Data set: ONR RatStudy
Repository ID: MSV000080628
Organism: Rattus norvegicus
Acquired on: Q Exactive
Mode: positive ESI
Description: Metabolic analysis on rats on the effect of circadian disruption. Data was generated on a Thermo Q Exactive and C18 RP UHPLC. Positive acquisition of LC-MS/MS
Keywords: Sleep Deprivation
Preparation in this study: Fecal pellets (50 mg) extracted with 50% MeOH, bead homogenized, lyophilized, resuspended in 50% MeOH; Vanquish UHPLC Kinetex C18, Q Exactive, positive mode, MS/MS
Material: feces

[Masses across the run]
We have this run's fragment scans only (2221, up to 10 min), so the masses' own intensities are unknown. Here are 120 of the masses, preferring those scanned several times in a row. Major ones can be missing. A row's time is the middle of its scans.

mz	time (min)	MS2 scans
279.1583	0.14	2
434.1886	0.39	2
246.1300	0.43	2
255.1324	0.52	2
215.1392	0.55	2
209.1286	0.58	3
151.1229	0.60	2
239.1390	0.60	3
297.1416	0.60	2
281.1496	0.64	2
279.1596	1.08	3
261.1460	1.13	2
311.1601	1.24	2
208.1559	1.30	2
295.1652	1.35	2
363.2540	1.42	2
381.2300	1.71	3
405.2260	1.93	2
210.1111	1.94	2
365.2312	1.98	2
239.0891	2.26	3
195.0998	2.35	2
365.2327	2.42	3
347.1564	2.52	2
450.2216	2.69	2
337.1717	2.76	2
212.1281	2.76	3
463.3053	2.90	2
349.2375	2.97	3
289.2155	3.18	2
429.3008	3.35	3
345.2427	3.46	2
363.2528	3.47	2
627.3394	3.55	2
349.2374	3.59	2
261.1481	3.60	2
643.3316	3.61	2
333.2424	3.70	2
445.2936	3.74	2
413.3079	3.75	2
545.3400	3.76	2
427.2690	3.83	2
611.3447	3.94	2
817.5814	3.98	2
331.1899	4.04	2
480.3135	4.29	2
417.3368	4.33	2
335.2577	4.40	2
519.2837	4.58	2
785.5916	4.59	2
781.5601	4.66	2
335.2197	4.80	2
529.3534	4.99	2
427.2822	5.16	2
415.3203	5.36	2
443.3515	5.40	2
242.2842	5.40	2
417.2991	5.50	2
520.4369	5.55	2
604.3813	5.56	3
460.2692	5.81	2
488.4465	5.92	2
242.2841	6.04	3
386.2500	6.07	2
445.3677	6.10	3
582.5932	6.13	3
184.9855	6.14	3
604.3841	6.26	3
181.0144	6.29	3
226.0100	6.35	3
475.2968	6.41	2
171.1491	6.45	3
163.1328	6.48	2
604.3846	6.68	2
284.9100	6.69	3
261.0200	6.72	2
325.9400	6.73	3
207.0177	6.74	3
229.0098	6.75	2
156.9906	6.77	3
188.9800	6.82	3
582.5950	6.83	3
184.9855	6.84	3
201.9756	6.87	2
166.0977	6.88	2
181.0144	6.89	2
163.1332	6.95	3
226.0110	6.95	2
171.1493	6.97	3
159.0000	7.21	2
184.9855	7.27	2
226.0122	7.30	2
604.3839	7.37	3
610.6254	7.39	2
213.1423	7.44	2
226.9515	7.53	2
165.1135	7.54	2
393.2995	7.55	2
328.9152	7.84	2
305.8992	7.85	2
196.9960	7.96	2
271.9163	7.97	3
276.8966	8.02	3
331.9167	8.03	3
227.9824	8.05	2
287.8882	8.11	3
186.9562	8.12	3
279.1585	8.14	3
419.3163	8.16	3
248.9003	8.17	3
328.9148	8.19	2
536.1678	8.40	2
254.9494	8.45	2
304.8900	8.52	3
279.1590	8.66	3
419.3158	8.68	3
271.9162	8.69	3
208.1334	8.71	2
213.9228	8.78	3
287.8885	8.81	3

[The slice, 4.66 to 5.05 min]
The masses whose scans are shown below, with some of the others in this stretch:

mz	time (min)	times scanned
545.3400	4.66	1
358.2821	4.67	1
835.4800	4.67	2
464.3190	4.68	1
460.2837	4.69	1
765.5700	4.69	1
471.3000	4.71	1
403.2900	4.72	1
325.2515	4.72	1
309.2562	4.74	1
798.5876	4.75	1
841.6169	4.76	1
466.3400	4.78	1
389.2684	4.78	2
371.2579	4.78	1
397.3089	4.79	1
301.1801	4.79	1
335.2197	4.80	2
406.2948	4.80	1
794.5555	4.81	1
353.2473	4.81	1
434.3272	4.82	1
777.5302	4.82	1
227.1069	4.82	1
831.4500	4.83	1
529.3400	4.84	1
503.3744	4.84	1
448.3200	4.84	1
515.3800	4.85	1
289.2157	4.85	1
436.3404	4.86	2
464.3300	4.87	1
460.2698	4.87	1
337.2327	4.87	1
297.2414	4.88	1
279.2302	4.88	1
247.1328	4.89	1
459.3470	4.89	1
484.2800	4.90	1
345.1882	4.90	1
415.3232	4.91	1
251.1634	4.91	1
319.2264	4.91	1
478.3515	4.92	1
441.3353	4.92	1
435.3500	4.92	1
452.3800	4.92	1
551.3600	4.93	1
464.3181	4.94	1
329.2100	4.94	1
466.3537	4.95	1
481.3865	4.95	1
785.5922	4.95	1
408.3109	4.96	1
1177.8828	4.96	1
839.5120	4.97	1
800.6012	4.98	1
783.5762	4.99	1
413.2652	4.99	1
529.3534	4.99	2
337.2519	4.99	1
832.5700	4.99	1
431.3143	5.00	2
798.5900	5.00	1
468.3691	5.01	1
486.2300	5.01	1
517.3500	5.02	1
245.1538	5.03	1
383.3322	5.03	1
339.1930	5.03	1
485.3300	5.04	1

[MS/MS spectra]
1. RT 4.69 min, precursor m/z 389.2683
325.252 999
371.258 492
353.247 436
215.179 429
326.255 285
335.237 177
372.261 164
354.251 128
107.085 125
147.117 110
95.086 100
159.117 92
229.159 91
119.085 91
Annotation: [M+H]+ of C24H36O4; a weak lead is 3,12-Diketocholanic acid, CC(CCC(=O)O)C1CCC2C3CCC4CC(=O)CCC4(C)C3CC(=O)C12C or something close to it. Class: Steroids and steroid derivatives.
Structure candidates for C24H36O4 [M+H]+, most likely first:
- 3,12-Diketocholanic acid, CC(CCC(=O)O)C1CCC2C3CCC4CC(=O)CCC4(C)C3CC(=O)C12C: 0.40
- 7,12-Dioxo-5beta-cholan-24-oic acid, CC(CCC(=O)O)C1CCC2C3C(=O)CC4CCCCC4(C)C3CC(=O)C12C: 0.04
- other: 0.56
Peak formulas, by exact mass:
- 371.258 C24H35O3+
- 353.247 C24H33O2+
- 335.237 C24H31O+
- 325.252 C23H33O+
- 229.159 C16H21O+
- 215.179 C16H23+
- 159.117 C12H15+
- 147.117 C11H15+
- 119.085 C9H11+
- 107.085 C8H11+
- 95.086 C7H11+

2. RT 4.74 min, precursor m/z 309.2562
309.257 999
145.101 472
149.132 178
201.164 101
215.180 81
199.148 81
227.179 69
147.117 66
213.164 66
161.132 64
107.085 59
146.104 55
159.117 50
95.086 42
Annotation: Ion formula probably C23H33+. Possibly formed in the source.
Peak formulas, by exact mass:
- 309.257 precursor
- 227.179 C17H23+
- 215.180 C16H23+
- 213.164 C16H21+
- 201.164 C15H21+
- 199.148 C15H19+
- 161.132 C12H17+
- 159.117 C12H15+
- 149.132 C11H17+
- 147.117 C11H15+
- 145.101 C11H13+
- 107.085 C8H11+
- 95.086 C7H11+

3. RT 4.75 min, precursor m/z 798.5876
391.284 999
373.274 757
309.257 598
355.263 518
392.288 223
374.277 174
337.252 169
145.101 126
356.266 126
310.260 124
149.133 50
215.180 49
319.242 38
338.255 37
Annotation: Likely 12-Ketolithocholic acid, CC(CCC(=O)O)C1CCC2C3CCC4CC(O)CCC4(C)C3CC(=O)C12C or a close isomer (C24H38O4, [2M+NH4]+). Class: Steroids and steroid derivatives. This ion alone may not settle the call.
Peak formulas, by exact mass:
- 391.284 C24H39O4+
- 373.274 C24H37O3+
- 355.263 C24H35O2+
- 337.252 C24H33O+
- 309.257 C23H33+
- 215.180 C16H23+
- 149.133 C11H17+
- 145.101 C11H13+

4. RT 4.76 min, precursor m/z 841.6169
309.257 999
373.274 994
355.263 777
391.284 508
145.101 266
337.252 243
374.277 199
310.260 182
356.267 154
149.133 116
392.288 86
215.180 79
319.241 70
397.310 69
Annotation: Fragments with one fitting formula: 149.133 C11H17+, 145.101 C11H13+.

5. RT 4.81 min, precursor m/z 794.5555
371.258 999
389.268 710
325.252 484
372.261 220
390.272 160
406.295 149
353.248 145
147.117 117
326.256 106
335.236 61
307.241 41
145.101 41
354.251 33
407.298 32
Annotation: Tentatively 3,12-Diketocholanic acid, CC(CCC(=O)O)C1CCC2C3CCC4CC(=O)CCC4(C)C3CC(=O)C12C (C24H36O4, [2M+NH4]+). Class: Steroids and steroid derivatives. This ion alone may not settle the call.
Peak formulas, by exact mass:
- 406.295 C24H40NO4+
- 389.268 C24H37O4+
- 371.258 C24H35O3+
- 353.248 C24H33O2+
- 335.236 C24H31O+
- 325.252 C23H33O+
- 307.241 C23H31+
- 147.117 C11H15+
- 145.101 C11H13+

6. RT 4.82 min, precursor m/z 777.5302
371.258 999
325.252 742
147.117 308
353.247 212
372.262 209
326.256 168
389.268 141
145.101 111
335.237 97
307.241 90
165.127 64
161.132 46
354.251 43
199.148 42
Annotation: Elutes with scan 5, and the two masses fit one molecule, C24H36O4, as [2M+NH4]+ there and [2M+H]+ here. So this ion is probably C48H73O8+.
Peak formulas, by exact mass:
- 389.268 C24H37O4+
- 371.258 C24H35O3+
- 353.247 C24H33O2+
- 335.237 C24H31O+
- 325.252 C23H33O+
- 307.241 C23H31+
- 199.148 C15H19+
- 165.127 C11H17O+
- 161.132 C12H17+
- 147.117 C11H15+
- 145.101 C11H13+

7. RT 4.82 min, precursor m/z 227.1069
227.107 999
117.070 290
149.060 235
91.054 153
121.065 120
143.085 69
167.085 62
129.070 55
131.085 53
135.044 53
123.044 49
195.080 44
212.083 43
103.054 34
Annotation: Tentatively Pinosylvin methyl ether, COc1cc(O)cc(C=Cc2ccccc2)c1 (C15H14O2, [M+H]+). Class: Stilbenes.
Structure candidates for C15H14O2 [M+H]+, most likely first:
- Pinosylvin methyl ether, COc1cc(O)cc(C=Cc2ccccc2)c1: 0.65
- C=C1C(OC)=CC(=O)C1C=Cc1ccccc1: 0.04
- 5-methoxy-2-[(E)-2-phenylethenyl]phenol, COc1ccc(C=Cc2ccccc2)c(O)c1: 0.03
- other: 0.28
Peak formulas, by exact mass:
- 227.107 precursor
- 212.083 C14H12O2+•
- 195.080 C14H11O+
- 167.085 C13H11+
- 149.060 C9H9O2+
- 143.085 C11H11+
- 135.044 C8H7O2+
- 131.085 C10H11+
- 129.070 C10H9+
- 123.044 C7H7O2+
- 121.065 C8H9O+
- 117.070 C9H9+
- 103.054 C8H7+
- 91.054 C7H7+

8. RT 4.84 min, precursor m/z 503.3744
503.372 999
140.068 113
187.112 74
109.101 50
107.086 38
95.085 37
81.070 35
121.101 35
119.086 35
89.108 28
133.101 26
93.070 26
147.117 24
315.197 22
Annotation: The ion is C31H51O5+. A better scan would help confirm this.
Peak formulas, by exact mass:
- 503.372 precursor
- 315.197 C20H27O3+
- 187.112 C13H15O+
- 147.117 C11H15+
- 133.101 C10H13+
- 119.086 C9H11+
- 109.101 C8H13+
- 107.086 C8H11+
- 95.085 C7H11+
- 93.070 C7H9+
- 81.070 C6H9+

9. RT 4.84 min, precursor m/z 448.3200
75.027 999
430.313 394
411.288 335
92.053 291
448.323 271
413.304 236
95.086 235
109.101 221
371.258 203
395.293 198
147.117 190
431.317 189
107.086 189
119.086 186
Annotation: Fragments with one fitting formula: 147.117 C11H15+, 119.086 C9H11+, 109.101 C8H13+, 107.086 C8H11+, 95.086 C7H11+.

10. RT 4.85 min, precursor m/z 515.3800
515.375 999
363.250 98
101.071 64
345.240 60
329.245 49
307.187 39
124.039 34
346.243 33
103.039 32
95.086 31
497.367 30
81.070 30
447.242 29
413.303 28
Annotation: Fragments with one fitting formula: 103.039 C4H7O3+, 101.071 C4H9N2O+, 95.086 C7H11+, 81.070 C6H9+. Tentative formulas, best first: C26H51N4O6+ 0.33.

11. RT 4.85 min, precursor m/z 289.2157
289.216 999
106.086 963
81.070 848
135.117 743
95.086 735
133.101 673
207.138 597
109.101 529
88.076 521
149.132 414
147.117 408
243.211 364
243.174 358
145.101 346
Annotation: The ion is C19H29O2+.
Peak formulas, by exact mass:
- 289.216 precursor
- 243.211 C18H27+
- 243.174 C17H23O+
- 207.138 C13H19O2+
- 149.132 C11H17+
- 147.117 C11H15+
- 145.101 C11H13+
- 135.117 C10H15+
- 133.101 C10H13+
- 109.101 C8H13+
- 95.086 C7H11+
- 81.070 C6H9+

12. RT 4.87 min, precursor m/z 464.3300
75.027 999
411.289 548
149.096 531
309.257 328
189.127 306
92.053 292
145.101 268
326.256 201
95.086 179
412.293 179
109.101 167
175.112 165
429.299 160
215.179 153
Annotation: Fragments with one fitting formula: 145.101 C11H13+, 109.101 C8H13+, 95.086 C7H11+.

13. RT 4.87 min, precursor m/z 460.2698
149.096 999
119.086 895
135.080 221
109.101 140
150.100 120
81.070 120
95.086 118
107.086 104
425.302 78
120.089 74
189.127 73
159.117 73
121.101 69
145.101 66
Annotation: Ion C26H38NO6+, likely [M+NH4]+ of C26H34O6; structure open.
Peak formulas, by exact mass:
- 189.127 C13H17O+
- 159.117 C12H15+
- 149.096 C10H13O+
- 145.101 C11H13+
- 135.080 C9H11O+
- 119.086 C9H11+
- 109.101 C8H13+
- 107.086 C8H11+
- 95.086 C7H11+
- 81.070 C6H9+

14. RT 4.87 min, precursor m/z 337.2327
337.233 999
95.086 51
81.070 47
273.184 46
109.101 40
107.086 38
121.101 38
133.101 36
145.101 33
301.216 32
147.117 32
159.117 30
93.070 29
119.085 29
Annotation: Ion formula probably C18H34NaO4+. This spectrum alone may not be enough to confirm it.
Peak formulas, by exact mass:
- 337.233 precursor
- 159.117 C12H15+
- 147.117 C11H15+
- 145.101 C11H13+
- 133.101 C10H13+
- 119.085 C9H11+
- 109.101 C8H13+
- 107.086 C8H11+
- 95.086 C7H11+
- 93.070 C7H9+
- 81.070 C6H9+

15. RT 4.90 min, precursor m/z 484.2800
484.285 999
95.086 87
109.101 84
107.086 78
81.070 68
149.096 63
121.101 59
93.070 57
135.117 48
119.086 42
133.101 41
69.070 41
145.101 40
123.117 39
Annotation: Fragments with one fitting formula: 145.101 C11H13+, 135.117 C10H15+, 133.101 C10H13+, 123.117 C9H15+, 119.086 C9H11+, 109.101 C8H13+, 107.086 C8H11+, 95.086 C7H11+, 93.070 C7H9+, 81.070 C6H9+, 69.070 C5H9+. Tentative formulas, best first: C25H43NO6P+ 0.20.

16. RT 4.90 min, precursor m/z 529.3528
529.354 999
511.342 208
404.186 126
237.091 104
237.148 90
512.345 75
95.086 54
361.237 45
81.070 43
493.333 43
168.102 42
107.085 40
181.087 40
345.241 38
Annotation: Ion C30H50NaO6+, likely [M+Na]+ of C30H50O6; structure open. A better scan would help confirm this.
Peak formulas, by exact mass:
- 529.354 precursor
- 511.342 C30H48NaO5+
- 237.148 C14H21O3+
- 237.091 C16H13O2+
- 181.087 C10H13O3+
- 107.085 C8H11+
- 95.086 C7H11+
- 81.070 C6H9+

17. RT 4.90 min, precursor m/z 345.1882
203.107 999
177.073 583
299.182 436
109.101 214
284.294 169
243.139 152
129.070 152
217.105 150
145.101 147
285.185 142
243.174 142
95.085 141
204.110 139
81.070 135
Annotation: Ion C21H29O2S+, likely [M+H]+ of C21H28O2S; structure open.
Peak formulas, by exact mass:
- 299.182 C20H27S+
- 285.185 C19H25O2+
- 243.174 C17H23O+
- 243.139 C16H19O2+
- 217.105 C14H17S+
- 203.107 C13H15O2+
- 177.073 C11H13S+
- 145.101 C11H13+
- 129.070 C10H9+
- 109.101 C8H13+
- 95.085 C7H11+
- 81.070 C6H9+

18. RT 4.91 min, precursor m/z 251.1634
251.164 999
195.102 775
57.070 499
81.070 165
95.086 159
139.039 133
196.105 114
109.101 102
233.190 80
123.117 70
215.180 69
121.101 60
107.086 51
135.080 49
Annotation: Ion C15H23O3+, likely [M+H]+ of C15H22O3; structure open.
Structure candidates for C15H22O3 [M+H]+, most likely first:
- 3,5-Di-Tert-Butyl-4-Hydroxybenzoic Acid, CC(C)(C)c1cc(C(=O)O)cc(C(C)(C)C)c1O: 0.15
- other: 0.85
Peak formulas, by exact mass:
- 251.164 precursor
- 195.102 C11H15O3+
- 139.039 C7H7O3+
- 135.080 C9H11O+
- 123.117 C9H15+
- 109.101 C8H13+
- 107.086 C8H11+
- 95.086 C7H11+
- 81.070 C6H9+
- 57.070 C4H9+

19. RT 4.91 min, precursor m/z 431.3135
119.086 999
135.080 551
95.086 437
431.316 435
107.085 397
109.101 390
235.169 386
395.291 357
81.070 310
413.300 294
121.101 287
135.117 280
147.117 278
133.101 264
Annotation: Level 3: related to the [M+H]+ ion of Ergosterol peroxide, CC(C)C(C)C=CC(C)C1CCC2C1(C)CCC1C23C=CC2(CC(O)CCC12C)OO3, with +O -CH2 (+1.9793 Da). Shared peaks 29, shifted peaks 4. That gives C27H42O4 ([M+H]+). The link is tentative.
Peak formulas, by exact mass:
- 431.316 precursor
- 147.117 C11H15+
- 135.117 C10H15+
- 135.080 C9H11O+
- 133.101 C10H13+
- 119.086 C9H11+
- 109.101 C8H13+
- 107.085 C8H11+
- 95.086 C7H11+
- 81.070 C6H9+

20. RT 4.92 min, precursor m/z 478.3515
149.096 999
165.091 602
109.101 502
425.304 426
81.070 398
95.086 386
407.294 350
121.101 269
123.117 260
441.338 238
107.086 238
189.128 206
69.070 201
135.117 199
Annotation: Ion formula probably C28H48NO5+. This ion alone may not settle the call.
Peak formulas, by exact mass:
- 425.304 C28H41O3+
- 407.294 C28H39O2+
- 189.128 C13H17O+
- 165.091 C10H13O2+
- 149.096 C10H13O+
- 135.117 C10H15+
- 123.117 C9H15+
- 109.101 C8H13+
- 107.086 C8H11+
- 95.086 C7H11+
- 81.070 C6H9+
- 69.070 C5H9+

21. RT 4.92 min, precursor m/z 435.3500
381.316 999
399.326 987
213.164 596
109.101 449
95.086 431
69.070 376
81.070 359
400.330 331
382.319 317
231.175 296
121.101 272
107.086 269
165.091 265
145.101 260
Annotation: The ion is C27H47O4+. Class: Steroids and steroid derivatives.
Peak formulas, by exact mass:
- 399.326 C27H43O2+
- 381.316 C27H41O+
- 231.175 C16H23O+
- 213.164 C16H21+
- 165.091 C10H13O2+
- 145.101 C11H13+
- 109.101 C8H13+
- 107.086 C8H11+
- 95.086 C7H11+
- 81.070 C6H9+
- 69.070 C5H9+

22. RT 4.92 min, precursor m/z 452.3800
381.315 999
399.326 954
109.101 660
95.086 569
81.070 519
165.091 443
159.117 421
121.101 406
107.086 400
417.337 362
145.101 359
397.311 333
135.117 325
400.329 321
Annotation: Fragments with one fitting formula: 159.117 C12H15+, 145.101 C11H13+, 135.117 C10H15+, 109.101 C8H13+, 107.086 C8H11+, 95.086 C7H11+, 81.070 C6H9+.

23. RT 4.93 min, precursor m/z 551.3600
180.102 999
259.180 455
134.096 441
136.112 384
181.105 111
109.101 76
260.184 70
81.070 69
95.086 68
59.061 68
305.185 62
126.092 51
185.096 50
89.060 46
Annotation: Fragments with one fitting formula: 136.112 C9H14N+, 134.096 C9H12N+, 109.101 C8H13+, 95.086 C7H11+, 81.070 C6H9+, 59.061 C2H7N2+.

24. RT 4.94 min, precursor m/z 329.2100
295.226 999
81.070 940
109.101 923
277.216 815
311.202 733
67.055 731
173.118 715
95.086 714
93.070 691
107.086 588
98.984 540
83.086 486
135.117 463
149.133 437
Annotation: Ion formula probably C21H29O3+. A better scan would help confirm this.
Peak formulas, by exact mass:
- 311.202 C21H27O2+
- 173.118 C9H17O3+
- 149.133 C11H17+
- 135.117 C10H15+
- 109.101 C8H13+
- 107.086 C8H11+
- 95.086 C7H11+
- 93.070 C7H9+
- 83.086 C6H11+
- 81.070 C6H9+
- 67.055 C5H7+

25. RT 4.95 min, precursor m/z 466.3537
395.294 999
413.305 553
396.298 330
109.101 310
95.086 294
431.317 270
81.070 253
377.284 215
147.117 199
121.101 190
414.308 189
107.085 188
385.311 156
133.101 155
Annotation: Ion C27H48NO5+, likely [M+NH4]+ of C27H44O5; structure open. Class: Steroids and steroid derivatives.
Structure candidates for C27H44O5 [M+NH4]+, most likely first:
- CC(=CCCC(C)C1CCC2C3C(O)CC4CC(O)CCC4(C)C3CC(O)C12C)C(=O)O: 0.31
- C=CCC1C(O)C2C(CC(O)C3(C)C(C(C)CCC(=O)O)CCC23)C2(C)CCC(O)CC12: 0.07
- other: 0.62
Peak formulas, by exact mass:
- 431.317 C27H43O4+
- 413.305 C27H41O3+
- 395.294 C27H39O2+
- 385.311 C26H41O2+
- 377.284 C27H37O+
- 147.117 C11H15+
- 133.101 C10H13+
- 109.101 C8H13+
- 107.085 C8H11+
- 95.086 C7H11+
- 81.070 C6H9+

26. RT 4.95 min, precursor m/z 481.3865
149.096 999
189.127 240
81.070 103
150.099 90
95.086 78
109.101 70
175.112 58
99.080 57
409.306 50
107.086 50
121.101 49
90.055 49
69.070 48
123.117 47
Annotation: Ion formula probably C29H53O5+. This ion alone may not settle the call.
Peak formulas, by exact mass:
- 189.127 C13H17O+
- 175.112 C12H15O+
- 149.096 C10H13O+
- 123.117 C9H15+
- 109.101 C8H13+
- 107.086 C8H11+
- 99.080 C6H11O+
- 95.086 C7H11+
- 81.070 C6H9+
- 69.070 C5H9+

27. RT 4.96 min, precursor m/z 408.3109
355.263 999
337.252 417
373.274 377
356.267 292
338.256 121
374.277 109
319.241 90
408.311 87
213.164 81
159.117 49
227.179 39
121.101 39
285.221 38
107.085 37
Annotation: The ion is C24H42NO4+. Class: Steroids and steroid derivatives.
Peak formulas, by exact mass:
- 408.311 precursor
- 373.274 C24H37O3+
- 355.263 C24H35O2+
- 337.252 C24H33O+
- 319.241 C24H31+
- 213.164 C16H21+
- 159.117 C12H15+

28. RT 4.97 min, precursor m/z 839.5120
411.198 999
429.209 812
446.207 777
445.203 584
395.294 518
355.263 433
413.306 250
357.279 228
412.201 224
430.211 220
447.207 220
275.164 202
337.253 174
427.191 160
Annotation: No annotation.

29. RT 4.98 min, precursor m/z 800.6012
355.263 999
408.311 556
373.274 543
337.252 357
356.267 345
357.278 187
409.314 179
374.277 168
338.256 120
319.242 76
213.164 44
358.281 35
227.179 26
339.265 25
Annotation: Ion formula probably C48H82NO8+. This ion alone may not settle the call.
Peak formulas, by exact mass:
- 408.311 C24H42NO4+
- 373.274 C24H37O3+
- 357.278 C24H37O2+
- 355.263 C24H35O2+
- 337.252 C24H33O+
- 319.242 C24H31+
- 213.164 C16H21+

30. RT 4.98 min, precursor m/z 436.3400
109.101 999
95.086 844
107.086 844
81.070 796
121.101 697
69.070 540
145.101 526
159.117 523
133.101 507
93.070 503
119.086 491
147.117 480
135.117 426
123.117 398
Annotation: Tentative formulas, best first: C26H46NO4+ 0.58. Top candidate: [M+H]+ of C26H45NO4. If C26H46NO4+: assigned product ions: 159.117 C12H15+, 147.117 C11H15+, 145.101 C11H13+, 135.117 C10H15+, 133.101 C10H13+, 123.117 C9H15+, 119.086 C9H11+, 109.101 C8H13+, 107.086 C8H11+, 95.086 C7H11+, 93.070 C7H9+, 81.070 C6H9+, 69.070 C5H9+.

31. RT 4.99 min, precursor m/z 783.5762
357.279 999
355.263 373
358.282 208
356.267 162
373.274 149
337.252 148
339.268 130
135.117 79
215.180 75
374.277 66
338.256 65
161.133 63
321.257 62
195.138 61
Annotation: [M+H]+ of C48H78O8; a weak lead is CC(CCC(=O)O)C1CCC2C3C(O)CC4CC(OC(=O)CCC(C)C5CCC6C7C(O)CC8CC(O)CCC8(C)C7CC(O)C56C)CCC4(C)C3CCC12C or something close to it.
Structure candidates for C48H78O8 [M+H]+, most likely first:
- CC(CCC(=O)O)C1CCC2C3C(O)CC4CC(OC(=O)CCC(C)C5CCC6C7C(O)CC8CC(O)CCC8(C)C7CC(O)C56C)CCC4(C)C3CCC12C: 0.38
- CC(CCC(=O)OC1CCC2(C)C(C1)CC(O)C1C2CC(O)C2(C)C(C(C)CCC(=O)O)CCC12)C1CCC2C3CCC4CC(O)CCC4(C)C3CC(O)C12C: 0.10
- CC(CCC(=O)OC1CCC2(C)C(C1)CC(O)C1C2CC(O)C2(C)C(C(C)CCC(=O)O)CCC12)C1CCC2C3C(O)CC4CC(O)CCC4(C)C3CCC12C: 0.07
- other: 0.45
Peak formulas, by exact mass:
- 373.274 C24H37O3+
- 357.279 C24H37O2+
- 355.263 C24H35O2+
- 339.268 C24H35O+
- 337.252 C24H33O+
- 321.257 C24H33+
- 215.180 C16H23+
- 195.138 C12H19O2+
- 161.133 C12H17+
- 135.117 C10H15+

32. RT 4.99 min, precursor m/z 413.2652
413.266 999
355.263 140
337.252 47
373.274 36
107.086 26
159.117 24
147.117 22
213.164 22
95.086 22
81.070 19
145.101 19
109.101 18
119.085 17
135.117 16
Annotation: The ion is C24H38NaO4+. Class: Steroids and steroid derivatives.
Peak formulas, by exact mass:
- 413.266 precursor
- 373.274 C24H37O3+
- 355.263 C24H35O2+
- 213.164 C16H21+
- 159.117 C12H15+
- 147.117 C11H15+
- 145.101 C11H13+
- 135.117 C10H15+
- 119.085 C9H11+
- 109.101 C8H13+
- 107.086 C8H11+
- 95.086 C7H11+
- 81.070 C6H9+

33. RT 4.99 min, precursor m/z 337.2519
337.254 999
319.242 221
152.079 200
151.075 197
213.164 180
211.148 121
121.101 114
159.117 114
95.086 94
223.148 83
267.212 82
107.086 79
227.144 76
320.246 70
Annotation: Ion formula probably C24H33O+. Possibly formed in the source.
Peak formulas, by exact mass:
- 337.254 precursor
- 319.242 C24H31+
- 267.212 C20H27+
- 227.144 C16H19O+
- 223.148 C17H19+
- 213.164 C16H21+
- 211.148 C16H19+
- 159.117 C12H15+
- 107.086 C8H11+
- 95.086 C7H11+

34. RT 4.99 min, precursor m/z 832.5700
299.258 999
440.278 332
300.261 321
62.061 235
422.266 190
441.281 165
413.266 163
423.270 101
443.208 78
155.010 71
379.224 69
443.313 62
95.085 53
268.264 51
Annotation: Fragments with one fitting formula: 95.085 C7H11+, 62.061 C2H8NO+.

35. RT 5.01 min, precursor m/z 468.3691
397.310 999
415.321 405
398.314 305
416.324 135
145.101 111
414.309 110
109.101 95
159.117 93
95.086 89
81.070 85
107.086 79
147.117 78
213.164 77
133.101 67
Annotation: [M+NH4]+ of C27H46O5, probably trihydroxycholestanoic acid, CC(CCCC(C)C1CCC2C3C(O)CC4CC(O)CCC4(C)C3CC(O)C12C)C(=O)O. Class: Steroids and steroid derivatives.
Structure candidates for C27H46O5 [M+NH4]+, most likely first:
- trihydroxycholestanoic acid, CC(CCCC(C)C1CCC2C3C(O)CC4CC(O)CCC4(C)C3CC(O)C12C)C(=O)O: 0.77
- CC(CCCC(C)C1CC(O)C2C3C(O)CC4CC(O)CCC4(C)C3CCC12C)C(=O)O: 0.03
- other: 0.20
Peak formulas, by exact mass:
- 415.321 C27H43O3+
- 397.310 C27H41O2+
- 213.164 C16H21+
- 159.117 C12H15+
- 147.117 C11H15+
- 145.101 C11H13+
- 133.101 C10H13+
- 109.101 C8H13+
- 107.086 C8H11+
- 95.086 C7H11+
- 81.070 C6H9+

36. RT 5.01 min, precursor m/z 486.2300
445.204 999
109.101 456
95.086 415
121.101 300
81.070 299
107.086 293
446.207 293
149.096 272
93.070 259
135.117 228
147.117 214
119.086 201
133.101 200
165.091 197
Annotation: Fragments with one fitting formula: 147.117 C11H15+, 135.117 C10H15+, 133.101 C10H13+, 119.086 C9H11+, 109.101 C8H13+, 107.086 C8H11+, 95.086 C7H11+, 93.070 C7H9+, 81.070 C6H9+. Tentative formulas, best first: C27H36NO5S+ 0.27.

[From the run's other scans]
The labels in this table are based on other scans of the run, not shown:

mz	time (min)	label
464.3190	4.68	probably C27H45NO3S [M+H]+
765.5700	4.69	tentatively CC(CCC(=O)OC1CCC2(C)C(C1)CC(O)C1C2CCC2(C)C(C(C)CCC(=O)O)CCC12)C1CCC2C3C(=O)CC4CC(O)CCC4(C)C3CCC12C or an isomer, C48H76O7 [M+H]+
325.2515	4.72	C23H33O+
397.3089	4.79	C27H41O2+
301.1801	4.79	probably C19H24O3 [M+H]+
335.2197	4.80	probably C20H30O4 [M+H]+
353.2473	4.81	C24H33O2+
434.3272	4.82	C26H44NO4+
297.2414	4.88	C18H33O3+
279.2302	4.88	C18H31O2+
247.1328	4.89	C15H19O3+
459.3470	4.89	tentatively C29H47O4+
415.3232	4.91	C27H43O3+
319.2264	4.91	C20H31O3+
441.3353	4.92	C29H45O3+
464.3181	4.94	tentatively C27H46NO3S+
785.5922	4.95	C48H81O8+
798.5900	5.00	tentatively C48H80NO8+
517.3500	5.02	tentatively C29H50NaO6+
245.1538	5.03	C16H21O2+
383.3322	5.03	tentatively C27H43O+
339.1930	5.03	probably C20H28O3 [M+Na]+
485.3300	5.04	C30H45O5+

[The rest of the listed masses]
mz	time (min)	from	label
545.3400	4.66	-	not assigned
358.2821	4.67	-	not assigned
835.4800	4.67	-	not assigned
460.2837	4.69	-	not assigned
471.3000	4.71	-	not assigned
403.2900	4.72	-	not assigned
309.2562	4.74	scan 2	tentatively C23H33+
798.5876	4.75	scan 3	likely 12-Ketolithocholic acid or an isomer, C24H38O4 [2M+NH4]+
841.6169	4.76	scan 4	not assigned
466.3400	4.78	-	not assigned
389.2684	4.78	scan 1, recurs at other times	tentatively 3,12-Diketocholanic acid or an isomer, C24H36O4 [M+H]+ (perhaps background, or a peak's tail)
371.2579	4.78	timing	probably [M+H-H2O]+ of the molecule that gives 794.5555 (tentatively 3,12-Diketocholanic acid)
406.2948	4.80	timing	probably [M+NH4]+ of the molecule that gives 794.5555 (tentatively 3,12-Diketocholanic acid)
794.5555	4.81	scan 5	tentatively 3,12-Diketocholanic acid, C24H36O4 [2M+NH4]+
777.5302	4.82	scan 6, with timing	probably [2M+H]+ of the molecule that gives 794.5555 (tentatively 3,12-Diketocholanic acid)
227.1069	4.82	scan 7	tentatively Pinosylvin methyl ether, C15H14O2 [M+H]+
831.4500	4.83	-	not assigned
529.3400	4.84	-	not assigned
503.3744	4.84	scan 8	probably C31H51O5+
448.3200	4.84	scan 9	not assigned
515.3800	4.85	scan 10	not assigned
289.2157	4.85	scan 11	C19H29O2+
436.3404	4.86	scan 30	not assigned
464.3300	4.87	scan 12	not assigned
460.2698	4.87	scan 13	probably C26H34O6 [M+NH4]+
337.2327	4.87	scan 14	tentatively C18H34NaO4+
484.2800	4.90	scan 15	not assigned
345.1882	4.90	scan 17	probably C21H28O2S [M+H]+
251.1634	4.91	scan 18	probably C15H22O3 [M+H]+
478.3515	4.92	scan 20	tentatively C28H48NO5+
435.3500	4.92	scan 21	C27H47O4+
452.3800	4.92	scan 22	not assigned
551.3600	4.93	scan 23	not assigned
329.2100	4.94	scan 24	tentatively C21H29O3+
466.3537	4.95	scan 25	probably C27H44O5 [M+NH4]+
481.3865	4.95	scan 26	tentatively C29H53O5+
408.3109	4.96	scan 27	C24H42NO4+
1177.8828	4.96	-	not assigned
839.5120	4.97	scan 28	not assigned
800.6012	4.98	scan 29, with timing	probably [M+NH4]+ of the molecule that gives 783.5762 (C48H78O8)
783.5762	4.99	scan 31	tentatively CC(CCC(=O)O)C1CCC2C3C(O)CC4CC(OC(=O)CCC(C)C5CCC6C7C(O)CC8CC(O)CCC8(C)C7CC(O)C56C)CCC4(C)C3CCC12C or an isomer, C48H78O8 [M+H]+
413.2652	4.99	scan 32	C24H38NaO4+
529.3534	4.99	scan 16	probably C30H50O6 [M+Na]+
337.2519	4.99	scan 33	tentatively C24H33O+
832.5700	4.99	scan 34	not assigned
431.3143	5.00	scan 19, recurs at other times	probably C27H42O4 [M+H]+ (perhaps background, or a peak's tail)
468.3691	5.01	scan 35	likely trihydroxycholestanoic acid, C27H46O5 [M+NH4]+
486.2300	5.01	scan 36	not assigned

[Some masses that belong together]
- At 4.81 min, 4 masses probably come from one molecule, tentatively 3,12-Diketocholanic acid (C24H36O4): 794.5555 [2M+NH4]+, 406.2948 [M+NH4]+, 371.2579 [M+H-H2O]+ and 777.5302 [2M+H]+.
- At 4.99 min, 2 masses probably come from one molecule, tentatively CC(CCC(=O)O)C1CCC2C3C(O)CC4CC(OC(=O)CCC(C)C5CCC6C7C(O)CC8CC(O)CCC8(C)C7CC(O)C56C)CCC4(C)C3CCC12C or an isomer (C48H78O8): 783.5762 [M+H]+ and 800.6012 [M+NH4]+.